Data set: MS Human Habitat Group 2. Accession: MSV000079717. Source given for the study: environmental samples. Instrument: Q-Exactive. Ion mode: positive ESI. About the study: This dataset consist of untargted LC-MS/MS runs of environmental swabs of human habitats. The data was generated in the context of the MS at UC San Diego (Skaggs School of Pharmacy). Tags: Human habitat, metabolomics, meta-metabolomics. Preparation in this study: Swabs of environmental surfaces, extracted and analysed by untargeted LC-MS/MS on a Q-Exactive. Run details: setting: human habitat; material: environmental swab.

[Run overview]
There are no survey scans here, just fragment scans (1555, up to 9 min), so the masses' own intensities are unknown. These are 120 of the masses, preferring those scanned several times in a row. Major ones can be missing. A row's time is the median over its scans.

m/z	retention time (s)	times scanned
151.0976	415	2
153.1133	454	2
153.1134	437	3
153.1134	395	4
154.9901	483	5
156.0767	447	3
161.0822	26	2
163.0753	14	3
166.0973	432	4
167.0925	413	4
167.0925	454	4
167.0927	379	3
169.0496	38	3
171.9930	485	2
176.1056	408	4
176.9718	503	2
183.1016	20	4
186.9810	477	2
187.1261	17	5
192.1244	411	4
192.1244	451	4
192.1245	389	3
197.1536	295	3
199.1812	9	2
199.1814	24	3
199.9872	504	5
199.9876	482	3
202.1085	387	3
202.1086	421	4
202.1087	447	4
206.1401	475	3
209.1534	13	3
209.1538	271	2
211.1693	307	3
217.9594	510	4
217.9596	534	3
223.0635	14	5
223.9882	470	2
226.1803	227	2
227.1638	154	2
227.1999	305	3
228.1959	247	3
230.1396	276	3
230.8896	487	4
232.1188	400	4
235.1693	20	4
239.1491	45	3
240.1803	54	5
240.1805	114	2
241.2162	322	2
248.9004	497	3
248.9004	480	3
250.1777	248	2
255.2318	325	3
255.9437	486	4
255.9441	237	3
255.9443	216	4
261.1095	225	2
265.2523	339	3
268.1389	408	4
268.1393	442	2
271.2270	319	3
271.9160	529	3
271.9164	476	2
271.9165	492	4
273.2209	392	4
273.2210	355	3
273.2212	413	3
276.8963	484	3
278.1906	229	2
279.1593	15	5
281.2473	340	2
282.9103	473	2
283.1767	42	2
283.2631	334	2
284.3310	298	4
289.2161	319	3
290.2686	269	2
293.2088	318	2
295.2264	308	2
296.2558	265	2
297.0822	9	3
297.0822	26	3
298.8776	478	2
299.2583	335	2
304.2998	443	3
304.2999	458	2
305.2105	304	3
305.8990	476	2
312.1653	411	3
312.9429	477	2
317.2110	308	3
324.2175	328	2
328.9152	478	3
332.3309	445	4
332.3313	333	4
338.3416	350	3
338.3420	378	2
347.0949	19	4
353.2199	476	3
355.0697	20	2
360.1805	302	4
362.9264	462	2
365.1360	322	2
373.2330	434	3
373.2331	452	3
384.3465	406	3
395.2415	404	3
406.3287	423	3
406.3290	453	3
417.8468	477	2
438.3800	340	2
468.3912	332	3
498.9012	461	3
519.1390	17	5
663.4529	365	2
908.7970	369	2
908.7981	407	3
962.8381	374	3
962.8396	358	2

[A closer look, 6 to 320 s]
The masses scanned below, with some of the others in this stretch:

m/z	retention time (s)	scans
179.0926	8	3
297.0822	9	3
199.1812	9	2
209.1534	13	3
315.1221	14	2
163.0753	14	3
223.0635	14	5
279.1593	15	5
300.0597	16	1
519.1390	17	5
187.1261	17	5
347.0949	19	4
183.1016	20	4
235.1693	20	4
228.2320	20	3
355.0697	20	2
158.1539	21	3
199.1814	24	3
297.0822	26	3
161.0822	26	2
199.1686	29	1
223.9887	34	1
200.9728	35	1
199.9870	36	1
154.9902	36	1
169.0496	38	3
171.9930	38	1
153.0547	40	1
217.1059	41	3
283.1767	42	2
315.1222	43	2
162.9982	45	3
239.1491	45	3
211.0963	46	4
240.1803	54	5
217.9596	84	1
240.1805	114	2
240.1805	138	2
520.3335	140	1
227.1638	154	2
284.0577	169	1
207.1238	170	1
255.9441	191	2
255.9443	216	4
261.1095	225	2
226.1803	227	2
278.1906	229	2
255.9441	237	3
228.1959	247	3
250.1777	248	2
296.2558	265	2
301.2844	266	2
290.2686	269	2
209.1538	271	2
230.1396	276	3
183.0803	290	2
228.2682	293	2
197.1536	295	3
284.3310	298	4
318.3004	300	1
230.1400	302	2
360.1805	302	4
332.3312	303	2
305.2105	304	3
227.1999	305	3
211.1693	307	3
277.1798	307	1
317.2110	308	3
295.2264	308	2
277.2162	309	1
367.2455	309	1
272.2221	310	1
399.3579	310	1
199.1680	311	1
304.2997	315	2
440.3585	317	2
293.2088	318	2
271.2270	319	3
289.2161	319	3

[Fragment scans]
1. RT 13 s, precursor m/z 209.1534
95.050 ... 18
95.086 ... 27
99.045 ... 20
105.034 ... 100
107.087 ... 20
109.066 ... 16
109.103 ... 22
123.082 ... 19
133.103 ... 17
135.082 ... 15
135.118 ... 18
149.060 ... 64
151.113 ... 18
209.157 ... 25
Composition C13H21O2+; not identified further. This scan alone may not settle the call. Estimated probability 0.98.
Possible structures for C13H20O2 [M+H]+ (probability):
- CC(=O)C=CC12OC1(C)CCCC2(C)C, p=29%
- hydroxy-beta-ionone, CC(=O)C=CC1=C(C)CC(O)CC1(C)C, p=6%
- CC1=CC(=O)CC(C)(C)C1C=CC(C)O, p=3%
- other, p=62%
Fragment ions:
- m/z 209.157 precursor
- m/z 151.113 C10H15O+ (loss of C3H6O)
- m/z 135.118 C10H15+ (loss of C3H6O2)
- m/z 135.082 C9H11O+ (loss of C4H10O)
- m/z 133.103 C10H13+ (loss of C3H8O2)
- m/z 123.082 C8H11O+ (loss of C5H10O)
- m/z 109.103 C8H13+
- m/z 109.066 C7H9O+
- m/z 107.087 C8H11+
- m/z 105.034 C7H5O+
- m/z 99.045 C5H7O2+
- m/z 95.086 C7H11+
- m/z 95.050 C6H7O+

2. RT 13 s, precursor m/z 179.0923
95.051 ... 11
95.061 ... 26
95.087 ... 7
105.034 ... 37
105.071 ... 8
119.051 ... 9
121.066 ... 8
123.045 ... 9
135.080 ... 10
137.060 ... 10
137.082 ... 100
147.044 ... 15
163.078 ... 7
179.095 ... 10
Best ion formula, uncertain: C8H11N4O+. This scan alone may not settle the call. Estimated probability 0.78.
Fragment ions:
- m/z 179.095 precursor
- m/z 147.044 C7H5N3O+•
- m/z 137.082 C6H9N4+ (loss of C2H2O)
- m/z 95.061 C5H7N2+ (loss of C3H4N2O)

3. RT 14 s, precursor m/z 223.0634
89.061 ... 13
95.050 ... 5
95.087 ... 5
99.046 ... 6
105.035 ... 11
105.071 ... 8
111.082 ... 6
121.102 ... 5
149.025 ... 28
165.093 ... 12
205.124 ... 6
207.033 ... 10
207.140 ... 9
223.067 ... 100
Low-mass fragments fit 105.071 C8H9+, 95.050 C6H7O+.

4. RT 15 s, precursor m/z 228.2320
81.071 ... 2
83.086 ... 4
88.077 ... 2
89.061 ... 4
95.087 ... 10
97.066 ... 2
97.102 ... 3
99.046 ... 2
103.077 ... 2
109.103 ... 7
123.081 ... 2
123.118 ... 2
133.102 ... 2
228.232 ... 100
Best ion formula, uncertain: C14H30NO+.

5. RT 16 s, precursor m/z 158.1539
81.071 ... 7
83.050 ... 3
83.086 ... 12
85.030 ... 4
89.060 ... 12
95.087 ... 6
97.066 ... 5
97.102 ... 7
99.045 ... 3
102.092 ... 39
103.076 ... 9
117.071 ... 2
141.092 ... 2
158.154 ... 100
Ion C9H20NO+, likely [M+H]+ of C9H19NO; structure open. Estimated probability 0.85.
Fragment ions:
- m/z 158.154 precursor
- m/z 102.092 C5H12NO+ (loss of C4H8)
- m/z 97.102 C7H13+ (loss of C2H7NO)
- m/z 95.087 C7H11+
- m/z 83.086 C6H11+ (loss of C3H9NO)
- m/z 83.050 C5H7O+
- m/z 81.071 C6H9+

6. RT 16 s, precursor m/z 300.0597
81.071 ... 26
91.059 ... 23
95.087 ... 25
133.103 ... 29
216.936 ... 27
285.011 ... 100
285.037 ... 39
Likely siloxane background ion. Estimated probability 0.95.

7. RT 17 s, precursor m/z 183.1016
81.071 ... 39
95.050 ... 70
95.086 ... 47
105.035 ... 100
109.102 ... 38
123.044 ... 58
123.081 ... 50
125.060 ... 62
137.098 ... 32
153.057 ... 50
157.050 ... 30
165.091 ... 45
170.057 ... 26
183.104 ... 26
Ion C10H15O3+, likely [M+H]+ of C10H14O3; structure open. Estimated probability 0.84.
Fragment ions:
- m/z 183.104 precursor
- m/z 165.091 C10H13O2+ (loss of H2O)
- m/z 125.060 C7H9O2+ (loss of C3H6O)
- m/z 123.081 C8H11O+ (loss of C2H4O2)
- m/z 123.044 C7H7O2+ (loss of C3H8O)
- m/z 109.102 C8H13+ (loss of C2H2O3)
- m/z 95.086 C7H11+ (loss of C3H4O3)
- m/z 95.050 C6H7O+ (loss of C4H8O2)
- m/z 81.071 C6H9+

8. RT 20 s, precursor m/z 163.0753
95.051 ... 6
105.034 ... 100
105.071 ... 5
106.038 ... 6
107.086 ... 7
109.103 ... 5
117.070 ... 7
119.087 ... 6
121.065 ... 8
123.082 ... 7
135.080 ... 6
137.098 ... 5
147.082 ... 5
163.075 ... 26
Composition C10H11O2+; not identified further. This scan alone may not settle the call. Estimated probability 0.97.
Possible structures for C10H10O2 [M+H]+ (probability):
- Benzoylacetone, CC(=O)CC(=O)c1ccccc1, p=24%
- Allyl benzoate, C=CCOC(=O)c1ccccc1, p=6%
- other, p=70%
Fragment ions:
- m/z 163.075 precursor
- m/z 135.080 C9H11O+ (loss of CO)
- m/z 121.065 C8H9O+ (loss of C2H2O)
- m/z 117.070 C9H9+ (loss of CH2O2)
- m/z 107.086 C8H11+ (loss of C2O2)
- m/z 105.034 C7H5O+ (loss of C3H6O)

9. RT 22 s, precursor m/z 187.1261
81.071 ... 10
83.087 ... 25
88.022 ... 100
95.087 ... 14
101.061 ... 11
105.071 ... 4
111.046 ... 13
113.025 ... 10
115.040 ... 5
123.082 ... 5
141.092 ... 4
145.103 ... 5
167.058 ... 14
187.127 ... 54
Ion C9H19N2S+, likely [M+H]+ of C9H18N2S; structure open. This scan alone may not settle the call. Estimated probability 0.87.
Possible structures for C9H18N2S [M+H]+ (probability):
- 3-cyclohexyl-1,1-dimethylthiourea, CN(C)C(=S)NC1CCCCC1, p=23%
- other, p=77%
Fragment ions:
- m/z 187.127 precursor
- m/z 88.022 C3H6NS+ (loss of C6H13N)
- m/z 81.071 C6H9+

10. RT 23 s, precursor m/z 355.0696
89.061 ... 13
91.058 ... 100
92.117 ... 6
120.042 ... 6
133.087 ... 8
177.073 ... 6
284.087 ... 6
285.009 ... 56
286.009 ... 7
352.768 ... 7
Likely siloxane background ion. This scan alone may not settle the call. Estimated probability 0.93.

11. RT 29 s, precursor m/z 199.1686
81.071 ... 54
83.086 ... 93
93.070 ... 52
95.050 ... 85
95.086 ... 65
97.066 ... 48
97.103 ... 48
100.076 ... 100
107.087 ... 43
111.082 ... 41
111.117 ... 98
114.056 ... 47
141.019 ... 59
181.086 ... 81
Composition C12H23O2+; not identified further.

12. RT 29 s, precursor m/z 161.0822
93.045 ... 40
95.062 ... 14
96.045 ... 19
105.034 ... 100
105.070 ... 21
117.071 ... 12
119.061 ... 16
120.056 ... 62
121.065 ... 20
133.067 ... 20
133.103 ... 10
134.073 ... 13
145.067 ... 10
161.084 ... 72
Composition C8H9N4+; not identified further.

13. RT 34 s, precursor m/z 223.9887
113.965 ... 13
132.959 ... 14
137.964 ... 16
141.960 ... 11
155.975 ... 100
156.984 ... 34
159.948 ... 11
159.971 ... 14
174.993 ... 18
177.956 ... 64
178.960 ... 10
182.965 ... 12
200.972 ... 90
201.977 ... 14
Likely inorganic or metal-containing ion. Estimated probability 0.80.

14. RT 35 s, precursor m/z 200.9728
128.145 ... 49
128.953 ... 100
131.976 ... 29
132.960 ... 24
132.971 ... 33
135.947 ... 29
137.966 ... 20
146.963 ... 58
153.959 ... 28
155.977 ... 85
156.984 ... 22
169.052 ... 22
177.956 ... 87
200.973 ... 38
Mass differences fit CO2 to 156.984.

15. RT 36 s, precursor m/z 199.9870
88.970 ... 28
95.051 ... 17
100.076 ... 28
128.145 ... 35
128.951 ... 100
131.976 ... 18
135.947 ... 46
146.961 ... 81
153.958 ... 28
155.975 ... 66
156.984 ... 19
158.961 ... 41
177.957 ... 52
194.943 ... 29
Likely inorganic or metal-containing ion. Estimated probability 0.80.

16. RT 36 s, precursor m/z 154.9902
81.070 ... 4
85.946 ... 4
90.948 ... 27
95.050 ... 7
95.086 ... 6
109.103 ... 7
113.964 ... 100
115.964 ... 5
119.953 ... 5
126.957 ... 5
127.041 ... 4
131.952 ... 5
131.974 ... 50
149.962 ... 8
Likely inorganic or metal-containing ion. Estimated probability 0.80.

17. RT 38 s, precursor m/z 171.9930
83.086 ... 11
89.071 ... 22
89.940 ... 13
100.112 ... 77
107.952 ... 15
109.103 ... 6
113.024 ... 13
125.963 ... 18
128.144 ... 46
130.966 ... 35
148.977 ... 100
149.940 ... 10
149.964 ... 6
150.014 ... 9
Likely inorganic or metal-containing ion. Estimated probability 0.80.

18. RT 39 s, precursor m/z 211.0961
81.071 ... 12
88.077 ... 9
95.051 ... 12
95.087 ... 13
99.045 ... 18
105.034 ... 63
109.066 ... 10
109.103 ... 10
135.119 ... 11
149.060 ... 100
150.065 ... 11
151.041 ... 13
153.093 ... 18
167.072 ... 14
[M+H]+ of C11H14O4; a weak lead is 2-(2-Hydroxyethoxy)ethyl benzoate, O=C(OCCOCCO)c1ccccc1 or something close to it. Estimated probability 0.52. Class: Benzene and substituted derivatives.
Possible structures for C11H14O4 [M+H]+ (probability):
- 2-(2-Hydroxyethoxy)ethyl benzoate, O=C(OCCOCCO)c1ccccc1, p=42%
- other, p=58%
Fragment ions:
- m/z 149.060 C9H9O2+ (loss of C2H6O2)
- m/z 105.034 C7H5O+
- m/z 99.045 C5H7O2+
- m/z 81.071 C6H9+

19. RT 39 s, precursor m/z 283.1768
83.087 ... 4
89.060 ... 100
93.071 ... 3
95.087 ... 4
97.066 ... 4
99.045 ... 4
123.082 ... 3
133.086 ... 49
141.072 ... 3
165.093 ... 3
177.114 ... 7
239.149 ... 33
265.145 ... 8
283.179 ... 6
Likely Hexaethylene glycol, OCCOCCOCCOCCOCCOCCO (C12H26O7, [M+H]+). Estimated probability 0.81. Class: Organooxygen compounds.
Possible structures for C12H26O7 [M+H]+ (probability):
- Hexaethylene glycol, OCCOCCOCCOCCOCCOCCO, p=81%
- other, p=19%
Fragment ions:
- m/z 283.179 precursor
- m/z 239.149 C10H23O6+ (loss of C2H4O)
- m/z 133.086 C6H13O3+ (*CCOCCOCCO)
- m/z 99.045 C5H7O2+
- m/z 95.087 C7H11+
- m/z 89.060 C4H9O2+ (*CCOCCO)

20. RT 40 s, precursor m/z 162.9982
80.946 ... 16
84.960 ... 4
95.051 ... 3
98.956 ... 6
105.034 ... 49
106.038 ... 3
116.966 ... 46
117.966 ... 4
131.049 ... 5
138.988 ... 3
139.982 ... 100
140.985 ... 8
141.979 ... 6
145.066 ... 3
Likely inorganic or metal-containing ion. Estimated probability 0.80.

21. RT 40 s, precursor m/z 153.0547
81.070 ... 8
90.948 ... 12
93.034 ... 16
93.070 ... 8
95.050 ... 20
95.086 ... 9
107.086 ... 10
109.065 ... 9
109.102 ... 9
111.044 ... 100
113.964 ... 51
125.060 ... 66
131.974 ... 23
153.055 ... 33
[M+H]+ of C8H8O3; a weak lead is Vanillin, COc1cc(C=O)ccc1O or something close to it. Estimated probability 0.54.
Possible structures for C8H8O3 [M+H]+ (probability):
- Vanillin, COc1cc(C=O)ccc1O, p=20%
- Ortho-Vanillin, COc1cccc(C=O)c1O, p=4%
- other, p=76%
Fragment ions:
- m/z 153.055 precursor
- m/z 125.060 C7H9O2+ (loss of CO)
- m/z 111.044 C6H7O2+ (loss of C2H2O)
- m/z 109.065 C7H9O+ (loss of CO2)
- m/z 95.050 C6H7O+ (loss of C2H2O2)
- m/z 93.034 C6H5O+ (loss of C2H4O2)
- m/z 81.070 C6H9+ (loss of C2O3)

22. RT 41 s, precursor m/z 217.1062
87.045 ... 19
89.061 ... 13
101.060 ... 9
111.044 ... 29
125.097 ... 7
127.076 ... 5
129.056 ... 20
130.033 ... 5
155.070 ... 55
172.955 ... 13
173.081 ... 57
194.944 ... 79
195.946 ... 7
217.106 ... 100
Low-mass fragments fit 127.076 C7H11O2+, 111.044 C6H7O2+, 101.060 C5H9O2+, 89.061 C4H9O2+. Commonly read as 89.061 (polyethylene glycol unit), though other structures fit.

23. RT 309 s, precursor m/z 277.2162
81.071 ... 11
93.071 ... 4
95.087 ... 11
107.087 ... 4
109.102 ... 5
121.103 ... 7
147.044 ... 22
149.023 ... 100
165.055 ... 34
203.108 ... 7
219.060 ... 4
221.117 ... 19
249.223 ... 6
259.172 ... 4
Composition C18H29O2+; not identified further. This scan alone may not settle the call. Much of the strong signal is not assigned to this ion.

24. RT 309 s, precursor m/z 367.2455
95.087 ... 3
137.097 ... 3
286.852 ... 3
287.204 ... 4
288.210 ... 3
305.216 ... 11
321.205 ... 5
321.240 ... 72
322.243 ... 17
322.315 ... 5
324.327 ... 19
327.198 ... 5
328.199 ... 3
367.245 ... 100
Best ion formula, uncertain: C19H36NaO5+. This ion alone may not settle the call.

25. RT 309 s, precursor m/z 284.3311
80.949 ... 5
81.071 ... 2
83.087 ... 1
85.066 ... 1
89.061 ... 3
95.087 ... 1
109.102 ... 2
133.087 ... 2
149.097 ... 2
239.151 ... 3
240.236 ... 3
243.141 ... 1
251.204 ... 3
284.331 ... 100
Best ion formula, uncertain: C19H42N+. This spectrum alone may not be enough to confirm it.

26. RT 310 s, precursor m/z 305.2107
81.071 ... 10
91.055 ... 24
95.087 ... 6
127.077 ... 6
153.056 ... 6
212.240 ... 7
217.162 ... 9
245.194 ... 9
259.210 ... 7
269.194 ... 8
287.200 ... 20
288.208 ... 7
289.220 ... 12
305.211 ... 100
Composition C19H29O3+; not identified further. This scan alone may not settle the call.

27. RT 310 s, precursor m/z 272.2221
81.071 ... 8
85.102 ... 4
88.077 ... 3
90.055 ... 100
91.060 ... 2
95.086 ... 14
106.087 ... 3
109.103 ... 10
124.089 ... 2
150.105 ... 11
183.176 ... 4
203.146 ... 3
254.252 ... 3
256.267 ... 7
Ion C15H30NO3+, likely [M+H]+ of C15H29NO3; structure open. Estimated probability 0.92. Class: Carboxylic acids and derivatives. This scan alone may not settle the call.
Possible structures for C15H29NO3 [M+H]+ (probability):
- 2-(dodecanoylamino)propanoic acid, CCCCCCCCCCCC(=O)NC(C)C(=O)O, p=18%
- 3-(dodecanoylamino)propanoic acid, CCCCCCCCCCCC(=O)NCCC(=O)O, p=10%
- N-Dodecanoyl-N-methylglycine, CCCCCCCCCCCC(=O)N(C)CC(=O)O, p=3%
- other, p=69%
Fragment ions:
- m/z 183.176 C12H23O+ (loss of C3H7NO2)
- m/z 109.103 C8H13+
- m/z 95.086 C7H11+
- m/z 90.055 C3H8NO2+

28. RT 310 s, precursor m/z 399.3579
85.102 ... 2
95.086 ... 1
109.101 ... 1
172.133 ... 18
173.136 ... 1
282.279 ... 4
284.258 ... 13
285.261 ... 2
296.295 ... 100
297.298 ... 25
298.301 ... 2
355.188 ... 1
Composition C23H47N2O3+; not identified further. This scan alone may not settle the call.

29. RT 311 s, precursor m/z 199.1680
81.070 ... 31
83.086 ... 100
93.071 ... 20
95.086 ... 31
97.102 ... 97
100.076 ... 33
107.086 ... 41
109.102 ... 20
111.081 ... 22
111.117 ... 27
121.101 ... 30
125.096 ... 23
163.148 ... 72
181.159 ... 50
Ion C12H23O2+, likely [M+H]+ of C12H22O2; structure open. Estimated probability 0.81.
Fragment ions:
- m/z 181.159 C12H21O+ (loss of H2O)
- m/z 163.148 C12H19+ (loss of 2 H2O)
- m/z 125.096 C8H13O+ (loss of C4H10O)
- m/z 121.101 C9H13+
- m/z 111.117 C8H15+ (loss of C4H8O2)
- m/z 111.081 C7H11O+ (loss of C5H12O)
- m/z 109.102 C8H13+ (loss of C4H10O2)
- m/z 107.086 C8H11+
- m/z 97.102 C7H13+
- m/z 95.086 C7H11+
- m/z 83.086 C6H11+
- m/z 81.070 C6H9+

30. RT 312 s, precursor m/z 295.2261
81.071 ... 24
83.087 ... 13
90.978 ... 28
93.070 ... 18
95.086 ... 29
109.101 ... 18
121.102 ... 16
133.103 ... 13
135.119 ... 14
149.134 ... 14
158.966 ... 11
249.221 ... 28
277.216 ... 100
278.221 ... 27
Composition C18H31O3+; not identified further.

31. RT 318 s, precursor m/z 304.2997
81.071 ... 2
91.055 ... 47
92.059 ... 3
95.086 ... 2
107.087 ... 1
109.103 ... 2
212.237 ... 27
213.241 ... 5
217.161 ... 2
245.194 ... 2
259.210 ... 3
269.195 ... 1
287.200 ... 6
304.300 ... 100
Likely Benzododecinium, CCCCCCCCCCCC[N+](C)(C)Cc1ccccc1 or a close isomer (C21H38N, [M]+). Estimated probability 0.73. Class: Benzene and substituted derivatives. This scan alone may not settle the call.
Possible structures for C21H38N [M]+ (probability):
- Benzododecinium, CCCCCCCCCCCC[N+](C)(C)Cc1ccccc1, p=44%
- other, p=56%
Fragment ions:
- m/z 304.300 precursor
- m/z 95.086 C7H11+
- m/z 91.055 C7H7+
- m/z 81.071 C6H9+

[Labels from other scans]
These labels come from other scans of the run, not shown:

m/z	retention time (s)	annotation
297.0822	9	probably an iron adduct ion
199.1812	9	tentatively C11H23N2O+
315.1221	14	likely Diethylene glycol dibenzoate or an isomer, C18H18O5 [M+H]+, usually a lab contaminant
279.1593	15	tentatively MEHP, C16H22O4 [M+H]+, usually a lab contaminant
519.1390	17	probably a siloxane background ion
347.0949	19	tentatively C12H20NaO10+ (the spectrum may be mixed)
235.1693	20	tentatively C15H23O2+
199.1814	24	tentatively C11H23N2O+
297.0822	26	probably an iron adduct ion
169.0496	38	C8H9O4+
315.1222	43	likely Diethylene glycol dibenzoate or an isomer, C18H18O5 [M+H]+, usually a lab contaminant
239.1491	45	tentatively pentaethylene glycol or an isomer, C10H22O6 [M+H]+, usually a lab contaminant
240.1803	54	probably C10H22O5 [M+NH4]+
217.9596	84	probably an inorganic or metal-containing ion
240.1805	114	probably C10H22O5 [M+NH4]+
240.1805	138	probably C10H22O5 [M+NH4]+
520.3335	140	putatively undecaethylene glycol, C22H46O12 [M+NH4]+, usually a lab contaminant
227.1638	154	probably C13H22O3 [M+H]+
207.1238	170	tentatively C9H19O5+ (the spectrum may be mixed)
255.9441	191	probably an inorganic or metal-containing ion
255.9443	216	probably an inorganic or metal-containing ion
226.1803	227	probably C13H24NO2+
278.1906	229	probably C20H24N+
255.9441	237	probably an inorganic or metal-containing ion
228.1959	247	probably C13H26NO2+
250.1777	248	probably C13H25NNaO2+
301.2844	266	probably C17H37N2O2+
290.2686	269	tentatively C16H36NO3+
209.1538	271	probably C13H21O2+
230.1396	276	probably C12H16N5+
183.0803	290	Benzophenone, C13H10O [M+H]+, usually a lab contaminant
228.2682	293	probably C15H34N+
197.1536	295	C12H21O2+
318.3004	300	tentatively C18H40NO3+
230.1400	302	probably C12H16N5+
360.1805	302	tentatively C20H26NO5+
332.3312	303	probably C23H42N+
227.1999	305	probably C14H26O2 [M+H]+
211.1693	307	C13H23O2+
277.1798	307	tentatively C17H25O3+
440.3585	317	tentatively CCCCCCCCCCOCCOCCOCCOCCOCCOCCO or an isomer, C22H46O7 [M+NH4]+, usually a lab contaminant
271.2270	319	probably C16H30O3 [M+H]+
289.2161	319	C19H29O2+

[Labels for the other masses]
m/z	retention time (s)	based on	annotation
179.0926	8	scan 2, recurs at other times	tentatively C8H11N4O+ (perhaps background, or a peak's tail)
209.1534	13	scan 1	probably C13H21O2+
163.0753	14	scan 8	probably C10H11O2+
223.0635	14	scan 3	no label
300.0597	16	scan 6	probably a siloxane background ion
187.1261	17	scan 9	probably C9H18N2S [M+H]+
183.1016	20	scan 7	probably C10H14O3 [M+H]+
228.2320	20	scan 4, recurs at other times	tentatively C14H30NO+ (perhaps background, or a peak's tail)
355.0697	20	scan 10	probably a siloxane background ion
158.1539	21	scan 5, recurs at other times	probably C9H19NO [M+H]+ (perhaps background, or a peak's tail)
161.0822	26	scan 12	probably C8H9N4+
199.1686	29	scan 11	probably C12H23O2+
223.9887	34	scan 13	probably an inorganic or metal-containing ion
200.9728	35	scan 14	no label
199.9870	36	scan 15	probably an inorganic or metal-containing ion
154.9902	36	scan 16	probably an inorganic or metal-containing ion
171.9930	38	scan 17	probably an inorganic or metal-containing ion
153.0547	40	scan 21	tentatively Vanillin or an isomer, C8H8O3 [M+H]+
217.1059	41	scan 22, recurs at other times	no label (perhaps background, or a peak's tail)
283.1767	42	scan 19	likely Hexaethylene glycol, C12H26O7 [M+H]+, usually a lab contaminant
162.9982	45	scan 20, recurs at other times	probably an inorganic or metal-containing ion (perhaps background, or a peak's tail)
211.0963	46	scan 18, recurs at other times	tentatively 2-(2-Hydroxyethoxy)ethyl benzoate or an isomer, C11H14O4 [M+H]+, usually a lab contaminant (perhaps background, or a peak's tail)
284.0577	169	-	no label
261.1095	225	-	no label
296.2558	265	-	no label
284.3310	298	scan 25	tentatively C19H42N+
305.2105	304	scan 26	probably C19H29O3+
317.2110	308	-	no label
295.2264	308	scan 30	probably C18H31O3+
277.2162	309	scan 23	probably C18H29O2+ (the spectrum may be mixed)
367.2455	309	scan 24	tentatively C19H36NaO5+
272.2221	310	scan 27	probably C15H29NO3 [M+H]+
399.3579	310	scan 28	probably C23H47N2O3+
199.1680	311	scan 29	probably C12H22O2 [M+H]+
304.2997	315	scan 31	likely Benzododecinium or an isomer, C21H38N [M]+, usually a lab contaminant
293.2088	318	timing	probably [M+Na]+ of the molecule that gives 271.2270 (C16H30O3)

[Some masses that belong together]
- At 319 s, 2 masses probably come from one molecule, C16H30O3: 271.2270 [M+H]+ and 293.2088 [M+Na]+.